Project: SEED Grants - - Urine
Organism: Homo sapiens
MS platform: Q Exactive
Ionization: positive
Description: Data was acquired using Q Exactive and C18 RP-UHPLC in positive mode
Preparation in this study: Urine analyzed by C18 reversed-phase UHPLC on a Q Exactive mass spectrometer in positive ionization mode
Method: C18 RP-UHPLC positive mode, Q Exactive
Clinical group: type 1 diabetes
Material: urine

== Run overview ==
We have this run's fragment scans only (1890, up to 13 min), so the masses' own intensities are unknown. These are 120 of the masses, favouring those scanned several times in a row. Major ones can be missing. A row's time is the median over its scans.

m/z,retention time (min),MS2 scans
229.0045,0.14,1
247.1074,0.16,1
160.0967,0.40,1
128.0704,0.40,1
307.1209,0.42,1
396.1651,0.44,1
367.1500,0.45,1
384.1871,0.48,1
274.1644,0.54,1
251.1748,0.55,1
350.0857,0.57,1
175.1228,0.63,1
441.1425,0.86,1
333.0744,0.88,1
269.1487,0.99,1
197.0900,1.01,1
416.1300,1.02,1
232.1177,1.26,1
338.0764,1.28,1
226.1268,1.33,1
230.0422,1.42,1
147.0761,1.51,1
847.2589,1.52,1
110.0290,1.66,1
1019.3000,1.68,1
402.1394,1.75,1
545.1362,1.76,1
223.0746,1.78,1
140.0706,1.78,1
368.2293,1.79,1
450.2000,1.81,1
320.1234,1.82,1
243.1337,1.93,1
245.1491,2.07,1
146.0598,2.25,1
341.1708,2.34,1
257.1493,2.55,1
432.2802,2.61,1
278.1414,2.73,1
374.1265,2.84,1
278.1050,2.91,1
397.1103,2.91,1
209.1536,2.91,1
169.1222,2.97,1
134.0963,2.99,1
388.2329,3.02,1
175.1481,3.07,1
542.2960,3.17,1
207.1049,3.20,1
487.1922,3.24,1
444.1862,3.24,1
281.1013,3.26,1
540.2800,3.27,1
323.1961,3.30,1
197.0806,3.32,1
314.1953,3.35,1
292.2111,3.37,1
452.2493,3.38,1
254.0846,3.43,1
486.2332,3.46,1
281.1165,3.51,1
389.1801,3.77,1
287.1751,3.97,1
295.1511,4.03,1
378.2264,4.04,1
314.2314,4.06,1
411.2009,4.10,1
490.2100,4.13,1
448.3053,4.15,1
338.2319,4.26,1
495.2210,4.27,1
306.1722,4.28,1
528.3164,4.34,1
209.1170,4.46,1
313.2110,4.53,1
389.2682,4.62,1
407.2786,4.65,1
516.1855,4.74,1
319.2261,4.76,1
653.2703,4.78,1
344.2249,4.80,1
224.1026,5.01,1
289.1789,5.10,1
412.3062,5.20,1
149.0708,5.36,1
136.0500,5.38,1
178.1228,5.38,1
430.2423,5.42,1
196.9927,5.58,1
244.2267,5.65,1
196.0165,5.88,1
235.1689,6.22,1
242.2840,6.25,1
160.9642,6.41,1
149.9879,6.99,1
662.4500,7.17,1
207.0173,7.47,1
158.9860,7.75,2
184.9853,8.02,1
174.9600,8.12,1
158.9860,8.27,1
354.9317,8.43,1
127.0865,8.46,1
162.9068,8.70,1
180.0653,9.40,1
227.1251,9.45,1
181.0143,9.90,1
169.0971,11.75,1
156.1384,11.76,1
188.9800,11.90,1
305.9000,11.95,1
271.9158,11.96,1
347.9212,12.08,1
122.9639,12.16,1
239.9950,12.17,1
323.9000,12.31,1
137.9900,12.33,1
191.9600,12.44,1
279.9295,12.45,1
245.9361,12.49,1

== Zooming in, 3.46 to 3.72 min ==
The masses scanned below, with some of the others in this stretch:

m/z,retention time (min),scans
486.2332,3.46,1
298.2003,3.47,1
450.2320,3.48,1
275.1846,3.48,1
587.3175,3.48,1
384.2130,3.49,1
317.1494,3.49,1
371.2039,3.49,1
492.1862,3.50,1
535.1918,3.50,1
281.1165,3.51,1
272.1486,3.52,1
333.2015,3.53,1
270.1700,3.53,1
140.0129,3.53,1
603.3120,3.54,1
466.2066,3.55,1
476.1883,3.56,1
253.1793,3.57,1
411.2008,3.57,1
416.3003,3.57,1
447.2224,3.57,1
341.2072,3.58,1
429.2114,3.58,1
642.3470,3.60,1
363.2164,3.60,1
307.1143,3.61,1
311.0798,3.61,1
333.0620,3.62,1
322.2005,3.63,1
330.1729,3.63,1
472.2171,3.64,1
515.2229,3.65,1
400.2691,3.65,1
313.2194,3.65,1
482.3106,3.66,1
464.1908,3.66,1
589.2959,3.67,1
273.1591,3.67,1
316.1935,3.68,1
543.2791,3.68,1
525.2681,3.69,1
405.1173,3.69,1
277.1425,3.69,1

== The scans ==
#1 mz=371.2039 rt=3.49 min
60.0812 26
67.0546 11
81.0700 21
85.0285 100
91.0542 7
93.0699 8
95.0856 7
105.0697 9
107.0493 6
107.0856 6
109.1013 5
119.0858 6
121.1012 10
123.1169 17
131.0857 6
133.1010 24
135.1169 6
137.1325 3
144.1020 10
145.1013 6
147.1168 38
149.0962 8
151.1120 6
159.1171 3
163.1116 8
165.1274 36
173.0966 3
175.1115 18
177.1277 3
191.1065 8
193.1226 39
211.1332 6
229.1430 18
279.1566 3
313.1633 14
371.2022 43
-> Small ions: 165.1274 C11H17O+, 151.1120 C10H15O+, 149.0962 C10H13O+, 147.1168 C11H15+, 145.1013 C11H13+, 144.1020 C7H14NO2+, 135.1169 C10H15+, 133.1010 C10H13+, 131.0857 C10H11+, 123.1169 C9H15+, 121.1012 C9H13+, 119.0858 C9H11+, 107.0856 C8H11+, 107.0493 C7H7O+, 105.0697 C8H9+, 95.0856 C7H11+, 93.0699 C7H9+, 91.0542 C7H7+, 85.0285 C4H5O2+, 81.0700 C6H9+, 67.0546 C5H7+, 60.0812 C3H10N+. Often a marker: 85.0285 (the acylcarnitine marker); isomers are possible.

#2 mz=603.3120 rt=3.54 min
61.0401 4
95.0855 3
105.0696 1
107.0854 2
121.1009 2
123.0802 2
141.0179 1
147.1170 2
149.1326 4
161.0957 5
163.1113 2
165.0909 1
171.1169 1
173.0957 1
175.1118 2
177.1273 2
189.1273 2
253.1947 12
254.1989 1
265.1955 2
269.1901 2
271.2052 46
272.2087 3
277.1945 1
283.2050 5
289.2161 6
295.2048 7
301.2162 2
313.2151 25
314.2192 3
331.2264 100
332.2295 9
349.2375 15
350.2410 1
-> Formula candidates: C28H47N2O12+ 0.24.

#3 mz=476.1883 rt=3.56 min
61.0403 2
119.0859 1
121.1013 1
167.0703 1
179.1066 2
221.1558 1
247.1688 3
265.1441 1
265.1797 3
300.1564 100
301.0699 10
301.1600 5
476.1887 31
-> Ion formula probably C22H31NNaO9+.
Assigned peaks:
- 476.1887 C22H31NNaO9+ precursor
- 300.1564 C16H23NNaO3+

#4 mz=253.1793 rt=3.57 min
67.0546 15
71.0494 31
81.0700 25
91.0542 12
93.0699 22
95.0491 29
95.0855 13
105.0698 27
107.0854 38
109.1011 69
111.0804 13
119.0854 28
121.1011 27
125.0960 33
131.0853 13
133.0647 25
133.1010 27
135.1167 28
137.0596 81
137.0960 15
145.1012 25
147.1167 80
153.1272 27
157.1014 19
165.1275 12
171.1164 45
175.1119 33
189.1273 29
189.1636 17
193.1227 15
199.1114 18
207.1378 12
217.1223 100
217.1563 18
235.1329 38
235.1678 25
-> Ion C15H25O3+, likely [M+H]+ of C15H24O3; structure open.
Assigned peaks:
- 207.1378 C13H19O2+ (C2H6O lost)
- 193.1227 C12H17O2+ (C3H8O lost)
- 189.1636 C14H21+ (CH2O2 + H2O lost)
- 189.1273 C13H17O+
- 175.1119 C12H15O+
- 171.1164 C13H15+
- 165.1275 C11H17O+ (C4H8O2 lost)
- 157.1014 C12H13+
- 153.1272 C10H17O+
- 147.1167 C11H15+
- 137.0960 C9H13O+
- 137.0596 C8H9O2+
- 135.1167 C10H15+
- 133.1010 C10H13+
- 133.0647 C9H9O+
- 131.0853 C10H11+
- 125.0960 C8H13O+
- 121.1011 C9H13+
- 119.0854 C9H11+
- 111.0804 C7H11O+
- 109.1011 C8H13+
- 107.0854 C8H11+
- 105.0698 C8H9+
- 95.0855 C7H11+
- 95.0491 C6H7O+
- 93.0699 C7H9+
- 91.0542 C7H7+
- 81.0700 C6H9+
- 71.0494 C4H7O+
- 67.0546 C5H7+

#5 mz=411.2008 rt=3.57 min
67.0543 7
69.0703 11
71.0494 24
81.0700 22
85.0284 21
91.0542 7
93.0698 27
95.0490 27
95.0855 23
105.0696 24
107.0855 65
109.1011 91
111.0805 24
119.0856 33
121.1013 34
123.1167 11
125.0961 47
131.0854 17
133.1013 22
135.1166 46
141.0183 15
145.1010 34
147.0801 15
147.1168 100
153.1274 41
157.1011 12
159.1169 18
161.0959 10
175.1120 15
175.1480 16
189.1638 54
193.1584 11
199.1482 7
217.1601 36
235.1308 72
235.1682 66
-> Ion formula probably C21H31O8+.
Assigned peaks:
- 235.1682 C15H23O2+
- 199.1482 C15H19+
- 193.1584 C13H21O+
- 189.1638 C14H21+
- 175.1480 C13H19+
- 175.1120 C12H15O+
- 161.0959 C11H13O+
- 159.1169 C12H15+
- 157.1011 C12H13+
- 153.1274 C10H17O+
- 147.1168 C11H15+
- 147.0801 C10H11O+
- 145.1010 C11H13+
- 141.0183 C6H5O4+
- 135.1166 C10H15+
- 133.1013 C10H13+
- 131.0854 C10H11+
- 125.0961 C8H13O+
- 123.1167 C9H15+
- 121.1013 C9H13+
- 119.0856 C9H11+
- 111.0805 C7H11O+
- 109.1011 C8H13+
- 107.0855 C8H11+
- 105.0696 C8H9+
- 95.0855 C7H11+
- 95.0490 C6H7O+
- 93.0698 C7H9+
- 91.0542 C7H7+
- 85.0284 C4H5O2+
- 81.0700 C6H9+
- 71.0494 C4H7O+
- 69.0703 C5H9+
- 67.0543 C5H7+

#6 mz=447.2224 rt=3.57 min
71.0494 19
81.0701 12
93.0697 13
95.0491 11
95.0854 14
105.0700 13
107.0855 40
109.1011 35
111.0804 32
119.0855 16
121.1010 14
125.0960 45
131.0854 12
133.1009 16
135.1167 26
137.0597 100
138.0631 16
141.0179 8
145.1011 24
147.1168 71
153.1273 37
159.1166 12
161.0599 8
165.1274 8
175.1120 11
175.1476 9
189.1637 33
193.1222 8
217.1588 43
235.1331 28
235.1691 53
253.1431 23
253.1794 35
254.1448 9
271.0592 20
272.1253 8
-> Ion C21H35O10+, likely [M+H]+ of C21H34O10; structure open.
Assigned peaks:
- 253.1794 C15H25O3+
- 253.1431 C14H21O4+
- 235.1691 C15H23O2+
- 235.1331 C14H19O3+
- 217.1588 C15H21O+
- 193.1222 C12H17O2+
- 189.1637 C14H21+
- 175.1476 C13H19+
- 175.1120 C12H15O+
- 165.1274 C11H17O+
- 161.0599 C10H9O2+
- 159.1166 C12H15+
- 153.1273 C10H17O+
- 147.1168 C11H15+
- 145.1011 C11H13+
- 141.0179 C6H5O4+
- 137.0597 C8H9O2+
- 135.1167 C10H15+
- 133.1009 C10H13+
- 131.0854 C10H11+
- 125.0960 C8H13O+
- 121.1010 C9H13+
- 119.0855 C9H11+
- 111.0804 C7H11O+
- 109.1011 C8H13+
- 107.0855 C8H11+
- 105.0700 C8H9+
- 95.0854 C7H11+
- 95.0491 C6H7O+
- 93.0697 C7H9+
- 81.0701 C6H9+
- 71.0494 C4H7O+

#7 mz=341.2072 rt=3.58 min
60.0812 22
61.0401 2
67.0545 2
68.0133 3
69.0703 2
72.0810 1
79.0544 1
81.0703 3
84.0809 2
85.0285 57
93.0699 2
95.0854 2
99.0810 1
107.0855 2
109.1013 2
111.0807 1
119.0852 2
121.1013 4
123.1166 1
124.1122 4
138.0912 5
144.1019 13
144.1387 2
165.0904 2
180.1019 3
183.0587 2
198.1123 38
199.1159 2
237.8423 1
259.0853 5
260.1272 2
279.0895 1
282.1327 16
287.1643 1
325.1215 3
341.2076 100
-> Ion C17H29N2O5+, likely [M+H]+ of C17H28N2O5; structure open.
Assigned peaks:
- 341.2076 C17H29N2O5+ precursor
- 282.1327 C14H20NO5+ (C3H9N lost)
- 198.1123 C10H16NO3+
- 180.1019 C10H14NO2+
- 144.1019 C7H14NO2+
- 138.0912 C8H12NO+
- 124.1122 C8H14N+
- 121.1013 C9H13+
- 85.0285 C4H5O2+
- 81.0703 C6H9+
- 68.0133 C3H2NO+
- 60.0812 C3H10N+

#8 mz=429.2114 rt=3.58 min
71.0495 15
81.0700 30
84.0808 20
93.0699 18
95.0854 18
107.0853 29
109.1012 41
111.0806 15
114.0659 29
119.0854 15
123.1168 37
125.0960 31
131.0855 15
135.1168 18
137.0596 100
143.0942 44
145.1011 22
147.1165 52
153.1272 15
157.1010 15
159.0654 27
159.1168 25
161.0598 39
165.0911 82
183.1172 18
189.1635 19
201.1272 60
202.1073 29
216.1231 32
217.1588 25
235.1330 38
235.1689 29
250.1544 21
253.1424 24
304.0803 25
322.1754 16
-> Small ions: 159.1168 C12H15+, 157.1010 C12H13+, 147.1165 C11H15+, 145.1011 C11H13+, 135.1168 C10H15+, 131.0855 C10H11+, 125.0960 C8H13O+, 123.1168 C9H15+, 119.0854 C9H11+, 114.0659 C4H8N3O+, 111.0806 C7H11O+, 109.1012 C8H13+, 107.0853 C8H11+, 95.0854 C7H11+, 93.0699 C7H9+, 84.0808 C5H10N+, 81.0700 C6H9+, 71.0495 C4H7O+. Often a marker: 84.0808 (lysine or pipecolate immonium); isomers are possible.

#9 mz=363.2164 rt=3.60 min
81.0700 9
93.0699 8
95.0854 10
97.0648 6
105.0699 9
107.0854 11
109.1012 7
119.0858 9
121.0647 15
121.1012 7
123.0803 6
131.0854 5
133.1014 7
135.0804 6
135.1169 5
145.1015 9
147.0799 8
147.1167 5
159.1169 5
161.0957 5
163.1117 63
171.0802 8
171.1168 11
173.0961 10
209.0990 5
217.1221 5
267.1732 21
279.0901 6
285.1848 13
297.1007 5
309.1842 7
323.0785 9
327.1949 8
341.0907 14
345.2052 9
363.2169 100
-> Ion C21H31O5+, likely [M+H]+ of C21H30O5; structure open. Likely class: Steroids and steroid derivatives.
Candidates for C21H30O5 [M+H]+, with the chance of each:
- CC12CCC(=O)C=C1CCC1C2C(=O)CC2(C)C1CCC2(O)C(O)CO 0.16
- CC(=O)C1C(O)C(O)C2C3CCC4=CC(=O)CCC4(C)C3C(O)CC12C 0.03
- CC12CCC(=O)C=C1CCC1C2C(=O)CC2(C)C(C(O)CO)CCC12O 0.03
- not listed 0.78
Assigned peaks:
- 363.2169 C21H31O5+ precursor
- 345.2052 C21H29O4+ (H2O lost)
- 327.1949 C21H27O3+ (2 H2O lost)
- 309.1842 C21H25O2+ (3 H2O lost)
- 285.1848 C19H25O2+ (C2H6O3 lost)
- 267.1732 C19H23O+
- 217.1221 C14H17O2+
- 173.0961 C12H13O+
- 171.1168 C13H15+
- 171.0802 C12H11O+
- 163.1117 C11H15O+
- 161.0957 C11H13O+
- 159.1169 C12H15+
- 147.1167 C11H15+
- 147.0799 C10H11O+
- 145.1015 C11H13+
- 135.1169 C10H15+
- 135.0804 C9H11O+
- 133.1014 C10H13+
- 131.0854 C10H11+
- 123.0803 C8H11O+
- 121.1012 C9H13+
- 121.0647 C8H9O+
- 119.0858 C9H11+
- 109.1012 C8H13+
- 107.0854 C8H11+
- 105.0699 C8H9+
- 97.0648 C6H9O+
- 95.0854 C7H11+
- 93.0699 C7H9+
- 81.0700 C6H9+

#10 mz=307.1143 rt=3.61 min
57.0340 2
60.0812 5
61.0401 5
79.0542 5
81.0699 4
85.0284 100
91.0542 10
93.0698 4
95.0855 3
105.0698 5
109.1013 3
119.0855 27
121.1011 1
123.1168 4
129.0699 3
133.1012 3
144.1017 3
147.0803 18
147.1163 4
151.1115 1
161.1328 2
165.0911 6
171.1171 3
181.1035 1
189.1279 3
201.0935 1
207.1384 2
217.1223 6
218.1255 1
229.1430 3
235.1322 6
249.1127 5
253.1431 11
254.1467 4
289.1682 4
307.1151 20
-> Ion formula probably C14H20NaO6+.
Assigned peaks:
- 307.1151 C14H20NaO6+ precursor
- 249.1127 C14H17O4+
- 165.0911 C10H13O2+
- 147.1163 C11H15+
- 147.0803 C10H11O+
- 119.0855 C9H11+
- 105.0698 C8H9+
- 93.0698 C7H9+
- 91.0542 C7H7+
- 85.0284 C4H5O2+
- 81.0699 C6H9+
- 79.0542 C6H7+

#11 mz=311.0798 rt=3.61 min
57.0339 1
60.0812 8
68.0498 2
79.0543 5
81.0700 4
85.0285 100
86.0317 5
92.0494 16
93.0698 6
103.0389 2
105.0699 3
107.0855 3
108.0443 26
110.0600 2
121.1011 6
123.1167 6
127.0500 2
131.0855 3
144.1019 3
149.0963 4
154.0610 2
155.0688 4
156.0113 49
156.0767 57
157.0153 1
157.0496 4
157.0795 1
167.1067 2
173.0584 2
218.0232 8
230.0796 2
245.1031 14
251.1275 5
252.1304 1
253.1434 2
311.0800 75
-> [M+H]+ of C12H14N4O4S; best candidate, uncertain: Sulfadimethoxine, COc1cc(NS(=O)(=O)c2ccc(N)cc2)nc(OC)n1. Likely class: Benzene and substituted derivatives.
Candidates for C12H14N4O4S [M+H]+, with the chance of each:
- Sulfadimethoxine, COc1cc(NS(=O)(=O)c2ccc(N)cc2)nc(OC)n1 0.59
- sulphamoprine, COc1cc(OC)nc(NS(=O)(=O)c2ccc(N)cc2)n1 0.15
- Sulfadoxine, COc1ncnc(NS(=O)(=O)c2ccc(N)cc2)c1OC 0.10
- not listed 0.16
Assigned peaks:
- 311.0800 C12H15N4O4S+ precursor
- 245.1031 C12H13N4O2+ (H2O2S lost)
- 218.0232 C6H8N3O4S+ (C6H7N lost)
- 157.0496 C7H9O4+
- 156.0767 C6H10N3O2+
- 156.0113 C6H6NO2S+
- 123.1167 C9H15+
- 121.1011 C9H13+
- 108.0443 C6H6NO+
- 93.0698 C7H9+
- 92.0494 C6H6N+
- 85.0285 C4H5O2+
- 81.0700 C6H9+
- 79.0543 C6H7+
- 60.0812 C3H10N+

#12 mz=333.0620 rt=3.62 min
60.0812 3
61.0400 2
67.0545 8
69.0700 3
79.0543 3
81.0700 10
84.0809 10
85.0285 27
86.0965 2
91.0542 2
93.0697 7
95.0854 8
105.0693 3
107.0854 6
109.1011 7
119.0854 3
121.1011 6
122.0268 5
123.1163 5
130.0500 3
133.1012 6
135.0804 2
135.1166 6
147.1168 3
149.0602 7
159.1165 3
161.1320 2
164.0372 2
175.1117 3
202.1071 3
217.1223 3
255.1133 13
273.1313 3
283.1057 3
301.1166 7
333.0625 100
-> Appears at about the same time as scan 11, and the two masses fit one molecule, C12H14N4O4S, as [M+H]+ there and [M+Na]+ here. [M+Na]+ of C12H14N4O4S; best candidate, uncertain: Sulfadimethoxine, COc1cc(NS(=O)(=O)c2ccc(N)cc2)nc(OC)n1. Likely class: Benzene and substituted derivatives. Another ion of the same compound would help confirm this.
Assigned peaks:
- 333.0625 C12H14N4NaO4S+ precursor
- 164.0372 C5H10NO3S+
- 149.0602 C9H9O2+
- 135.0804 C9H11O+
- 133.1012 C10H13+
- 130.0500 C5H8NO3+
- 122.0268 C3H8NO2S+
- 121.1011 C9H13+
- 119.0854 C9H11+
- 109.1011 C8H13+
- 107.0854 C8H11+
- 105.0693 C8H9+
- 95.0854 C7H11+
- 93.0697 C7H9+
- 91.0542 C7H7+
- 85.0285 C4H5O2+
- 84.0809 C5H10N+
- 81.0700 C6H9+
- 79.0543 C6H7+
- 69.0700 C5H9+
- 67.0545 C5H7+
- 60.0812 C3H10N+

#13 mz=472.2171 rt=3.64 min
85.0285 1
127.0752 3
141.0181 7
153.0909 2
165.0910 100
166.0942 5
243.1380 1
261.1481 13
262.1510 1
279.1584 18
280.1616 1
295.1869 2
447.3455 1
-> Likely alpha-CEHC glucuronide, Cc1c(C)c2c(c(C)c1OC1OC(C(=O)O)C(O)C(O)C1O)CCC(C)(CCC(=O)O)O2 or a close isomer (C22H30O10, [M+NH4]+). Likely class: Organooxygen compounds.
Candidates for C22H30O10 [M+NH4]+, with the chance of each:
- alpha-CEHC glucuronide, Cc1c(C)c2c(c(C)c1OC1OC(C(=O)O)C(O)C(O)C1O)CCC(C)(CCC(=O)O)O2 0.36
- not listed 0.64
Assigned peaks:
- 279.1584 C16H23O4+
- 261.1481 C16H21O3+
- 165.0910 C10H13O2+
- 141.0181 C6H5O4+

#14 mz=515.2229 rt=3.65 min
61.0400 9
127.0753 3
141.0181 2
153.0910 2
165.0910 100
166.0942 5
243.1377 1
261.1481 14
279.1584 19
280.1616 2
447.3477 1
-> Formula candidates: C23H35N2O11+ 0.29.

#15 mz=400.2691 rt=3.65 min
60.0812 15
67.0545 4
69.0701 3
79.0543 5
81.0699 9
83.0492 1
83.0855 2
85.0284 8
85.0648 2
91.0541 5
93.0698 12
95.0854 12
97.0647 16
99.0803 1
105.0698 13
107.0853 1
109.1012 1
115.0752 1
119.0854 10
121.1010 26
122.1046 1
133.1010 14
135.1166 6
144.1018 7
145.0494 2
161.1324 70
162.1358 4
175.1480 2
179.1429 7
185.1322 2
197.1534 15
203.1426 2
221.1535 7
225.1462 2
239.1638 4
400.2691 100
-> A weak lead: CAR 14:2;O2, C21H37NO6, [M+H]+.
Assigned peaks:
- 400.2691 C21H38NO6+ precursor
- 239.1638 C14H23O3+
- 221.1535 C14H21O2+
- 197.1534 C12H21O2+
- 179.1429 C12H19O+
- 161.1324 C12H17+
- 144.1018 C7H14NO2+
- 135.1166 C10H15+
- 133.1010 C10H13+
- 121.1010 C9H13+
- 119.0854 C9H11+
- 105.0698 C8H9+
- 97.0647 C6H9O+
- 95.0854 C7H11+
- 93.0698 C7H9+
- 91.0541 C7H7+
- 85.0284 C4H5O2+
- 81.0699 C6H9+
- 79.0543 C6H7+
- 69.0701 C5H9+
- 67.0545 C5H7+
- 60.0812 C3H10N+

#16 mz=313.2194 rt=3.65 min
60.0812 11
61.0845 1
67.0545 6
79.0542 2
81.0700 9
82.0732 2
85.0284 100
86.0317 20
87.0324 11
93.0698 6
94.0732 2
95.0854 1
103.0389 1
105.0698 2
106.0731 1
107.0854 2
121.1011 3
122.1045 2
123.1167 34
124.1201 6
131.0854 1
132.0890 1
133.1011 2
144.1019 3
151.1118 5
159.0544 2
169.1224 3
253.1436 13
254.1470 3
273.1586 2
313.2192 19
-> A weak lead: CAR 10:2, C17H29NO4, [M+H]+. What was isolated is the M+1 isotope of that ion.

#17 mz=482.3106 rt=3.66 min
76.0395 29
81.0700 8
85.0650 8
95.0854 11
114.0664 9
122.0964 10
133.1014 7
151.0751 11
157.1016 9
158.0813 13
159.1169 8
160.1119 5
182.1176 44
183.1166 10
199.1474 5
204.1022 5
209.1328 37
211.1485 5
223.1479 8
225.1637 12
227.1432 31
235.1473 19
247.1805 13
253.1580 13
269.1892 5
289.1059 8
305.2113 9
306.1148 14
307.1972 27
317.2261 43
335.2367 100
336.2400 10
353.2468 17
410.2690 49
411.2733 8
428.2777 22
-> Ion C26H44NO7+, likely [M+H]+ of C26H43NO7; structure open. Likely class: Steroids and steroid derivatives. This scan alone may not settle the call.
Assigned peaks:
- 428.2777 C26H38NO4+ (3 H2O lost)
- 410.2690 C26H36NO3+
- 353.2468 C24H33O2+
- 335.2367 C24H31O+
- 317.2261 C24H29+
- 305.2113 C19H29O3+
- 253.1580 C18H21O+
- 235.1473 C18H19+
- 227.1432 C16H19O+
- 225.1637 C17H21+
- 223.1479 C17H19+
- 211.1485 C16H19+
- 209.1328 C16H17+
- 204.1022 C12H14NO2+
- 199.1474 C15H19+
- 183.1166 C14H15+
- 182.1176 C10H16NO2+
- 160.1119 C11H14N+
- 159.1169 C12H15+
- 158.0813 C7H12NO3+
- 157.1016 C12H13+
- 151.0751 C9H11O2+
- 133.1014 C10H13+
- 122.0964 C8H12N+
- 95.0854 C7H11+
- 85.0650 C5H9O+
- 81.0700 C6H9+
- 76.0395 C2H6NO2+

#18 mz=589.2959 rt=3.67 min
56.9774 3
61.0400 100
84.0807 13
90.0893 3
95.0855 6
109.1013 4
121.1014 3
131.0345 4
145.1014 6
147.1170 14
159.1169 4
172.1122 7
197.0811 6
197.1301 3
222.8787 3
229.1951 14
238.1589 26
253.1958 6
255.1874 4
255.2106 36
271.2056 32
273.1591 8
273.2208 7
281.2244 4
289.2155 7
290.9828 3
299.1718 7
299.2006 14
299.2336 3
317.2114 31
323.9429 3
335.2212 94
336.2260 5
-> Formula candidates: C27H45N2O12+ 0.23. Small ions: 172.1122 C12H14N+, 147.1170 C11H15+, 145.1014 C11H13+, 95.0855 C7H11+, 84.0807 C5H10N+.

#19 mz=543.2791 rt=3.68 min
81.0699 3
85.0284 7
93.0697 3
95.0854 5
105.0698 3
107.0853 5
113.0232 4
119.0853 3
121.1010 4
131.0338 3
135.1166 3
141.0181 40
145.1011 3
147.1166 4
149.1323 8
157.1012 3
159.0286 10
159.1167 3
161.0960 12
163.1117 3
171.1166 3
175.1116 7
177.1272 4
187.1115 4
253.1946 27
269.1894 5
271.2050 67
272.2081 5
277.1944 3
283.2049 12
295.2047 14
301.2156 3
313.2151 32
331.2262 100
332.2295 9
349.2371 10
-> Ion C27H43O11+, likely [M+H]+ of C27H42O11; structure open. Likely class: Steroids and steroid derivatives.
Candidates for C27H42O11 [M+H]+, with the chance of each:
- CC12CCC(OC3OC(C(=O)O)C(O)C(O)C3O)CC1CCC1C2C(=O)CC2(C)C1CCC2(O)C(O)CO 0.23
- Cortolone-3-glucuronide, CC12CC(OC3OC(C(=O)O)C(O)C(O)C3O)CCC1CCC1C2C(=O)CC2(C)C1CCC2(O)C(O)CO 0.13
- CC12CCC(O)CC1CCC1C2C(O)CC2(C)C1CCC2(O)C(=O)COC1OC(C(=O)O)C(O)C(O)C1O 0.05
- not listed 0.59
Assigned peaks:
- 349.2371 C21H33O4+
- 331.2262 C21H31O3+
- 313.2151 C21H29O2+
- 295.2047 C21H27O+
- 283.2049 C20H27O+
- 271.2050 C19H27O+
- 269.1894 C19H25O+
- 253.1946 C19H25+
- 175.1116 C12H15O+
- 161.0960 C11H13O+
- 159.0286 C6H7O5+
- 149.1323 C11H17+
- 147.1166 C11H15+
- 141.0181 C6H5O4+
- 107.0853 C8H11+
- 95.0854 C7H11+
- 85.0284 C4H5O2+

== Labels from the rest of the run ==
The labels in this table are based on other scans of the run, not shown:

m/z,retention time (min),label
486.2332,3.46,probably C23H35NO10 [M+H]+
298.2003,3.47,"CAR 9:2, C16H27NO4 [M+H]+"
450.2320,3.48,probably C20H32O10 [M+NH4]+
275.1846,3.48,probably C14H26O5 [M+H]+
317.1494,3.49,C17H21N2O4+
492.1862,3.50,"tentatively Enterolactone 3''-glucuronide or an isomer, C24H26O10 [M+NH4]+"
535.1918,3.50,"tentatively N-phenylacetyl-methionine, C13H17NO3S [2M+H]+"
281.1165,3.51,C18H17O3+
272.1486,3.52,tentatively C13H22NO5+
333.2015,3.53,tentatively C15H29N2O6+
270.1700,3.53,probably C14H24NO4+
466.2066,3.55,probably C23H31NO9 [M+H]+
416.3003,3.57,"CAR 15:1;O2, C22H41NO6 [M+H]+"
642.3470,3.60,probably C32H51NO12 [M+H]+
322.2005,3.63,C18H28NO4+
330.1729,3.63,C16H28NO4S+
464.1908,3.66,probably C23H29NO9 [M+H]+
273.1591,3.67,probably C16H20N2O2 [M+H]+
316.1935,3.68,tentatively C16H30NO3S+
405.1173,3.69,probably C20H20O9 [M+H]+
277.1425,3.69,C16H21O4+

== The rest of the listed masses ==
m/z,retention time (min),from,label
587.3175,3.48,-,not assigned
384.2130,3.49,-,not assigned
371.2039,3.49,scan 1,not assigned
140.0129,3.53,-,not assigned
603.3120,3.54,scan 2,not assigned
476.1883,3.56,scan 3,tentatively C22H31NNaO9+
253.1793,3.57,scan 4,probably C15H24O3 [M+H]+
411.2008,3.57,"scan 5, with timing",probably [M+H-2H2O]+ of the molecule that gives 447.2224 (C21H34O10)
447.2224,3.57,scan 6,probably C21H34O10 [M+H]+
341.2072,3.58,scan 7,probably C17H28N2O5 [M+H]+
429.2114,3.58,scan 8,not assigned
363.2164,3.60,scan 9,probably C21H30O5 [M+H]+
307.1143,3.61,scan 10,tentatively C14H20NaO6+
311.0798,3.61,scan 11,"tentatively Sulfadimethoxine, C12H14N4O4S [M+H]+, often an added standard"
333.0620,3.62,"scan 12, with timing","probably [M+Na]+ of the molecule that gives 311.0798 (tentatively Sulfadimethoxine), often an added standard"
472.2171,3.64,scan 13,"likely alpha-CEHC glucuronide or an isomer, C22H30O10 [M+NH4]+"
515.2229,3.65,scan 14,not assigned
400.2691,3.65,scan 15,"tentatively CAR 14:2;O2, C21H37NO6 [M+H]+"
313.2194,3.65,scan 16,perhaps an isotope peak of C17H30NO4+
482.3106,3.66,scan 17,probably C26H43NO7 [M+H]+
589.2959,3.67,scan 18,not assigned
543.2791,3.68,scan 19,probably C27H42O11 [M+H]+
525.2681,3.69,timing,probably [M+H-H2O]+ of the molecule that gives 543.2791 (C27H42O11)

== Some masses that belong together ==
- At 3.57 min, 2 masses probably come from one molecule, C21H34O10: 447.2224 [M+H]+ and 411.2008 [M+H-2H2O]+.
- At 3.61 min, 2 masses probably come from one molecule, tentatively Sulfadimethoxine (C12H14N4O4S), often an added standard: 311.0798 [M+H]+ and 333.0620 [M+Na]+.
- At 3.68 min, 2 masses probably come from one molecule, C27H42O11: 543.2791 [M+H]+ and 525.2681 [M+H-H2O]+.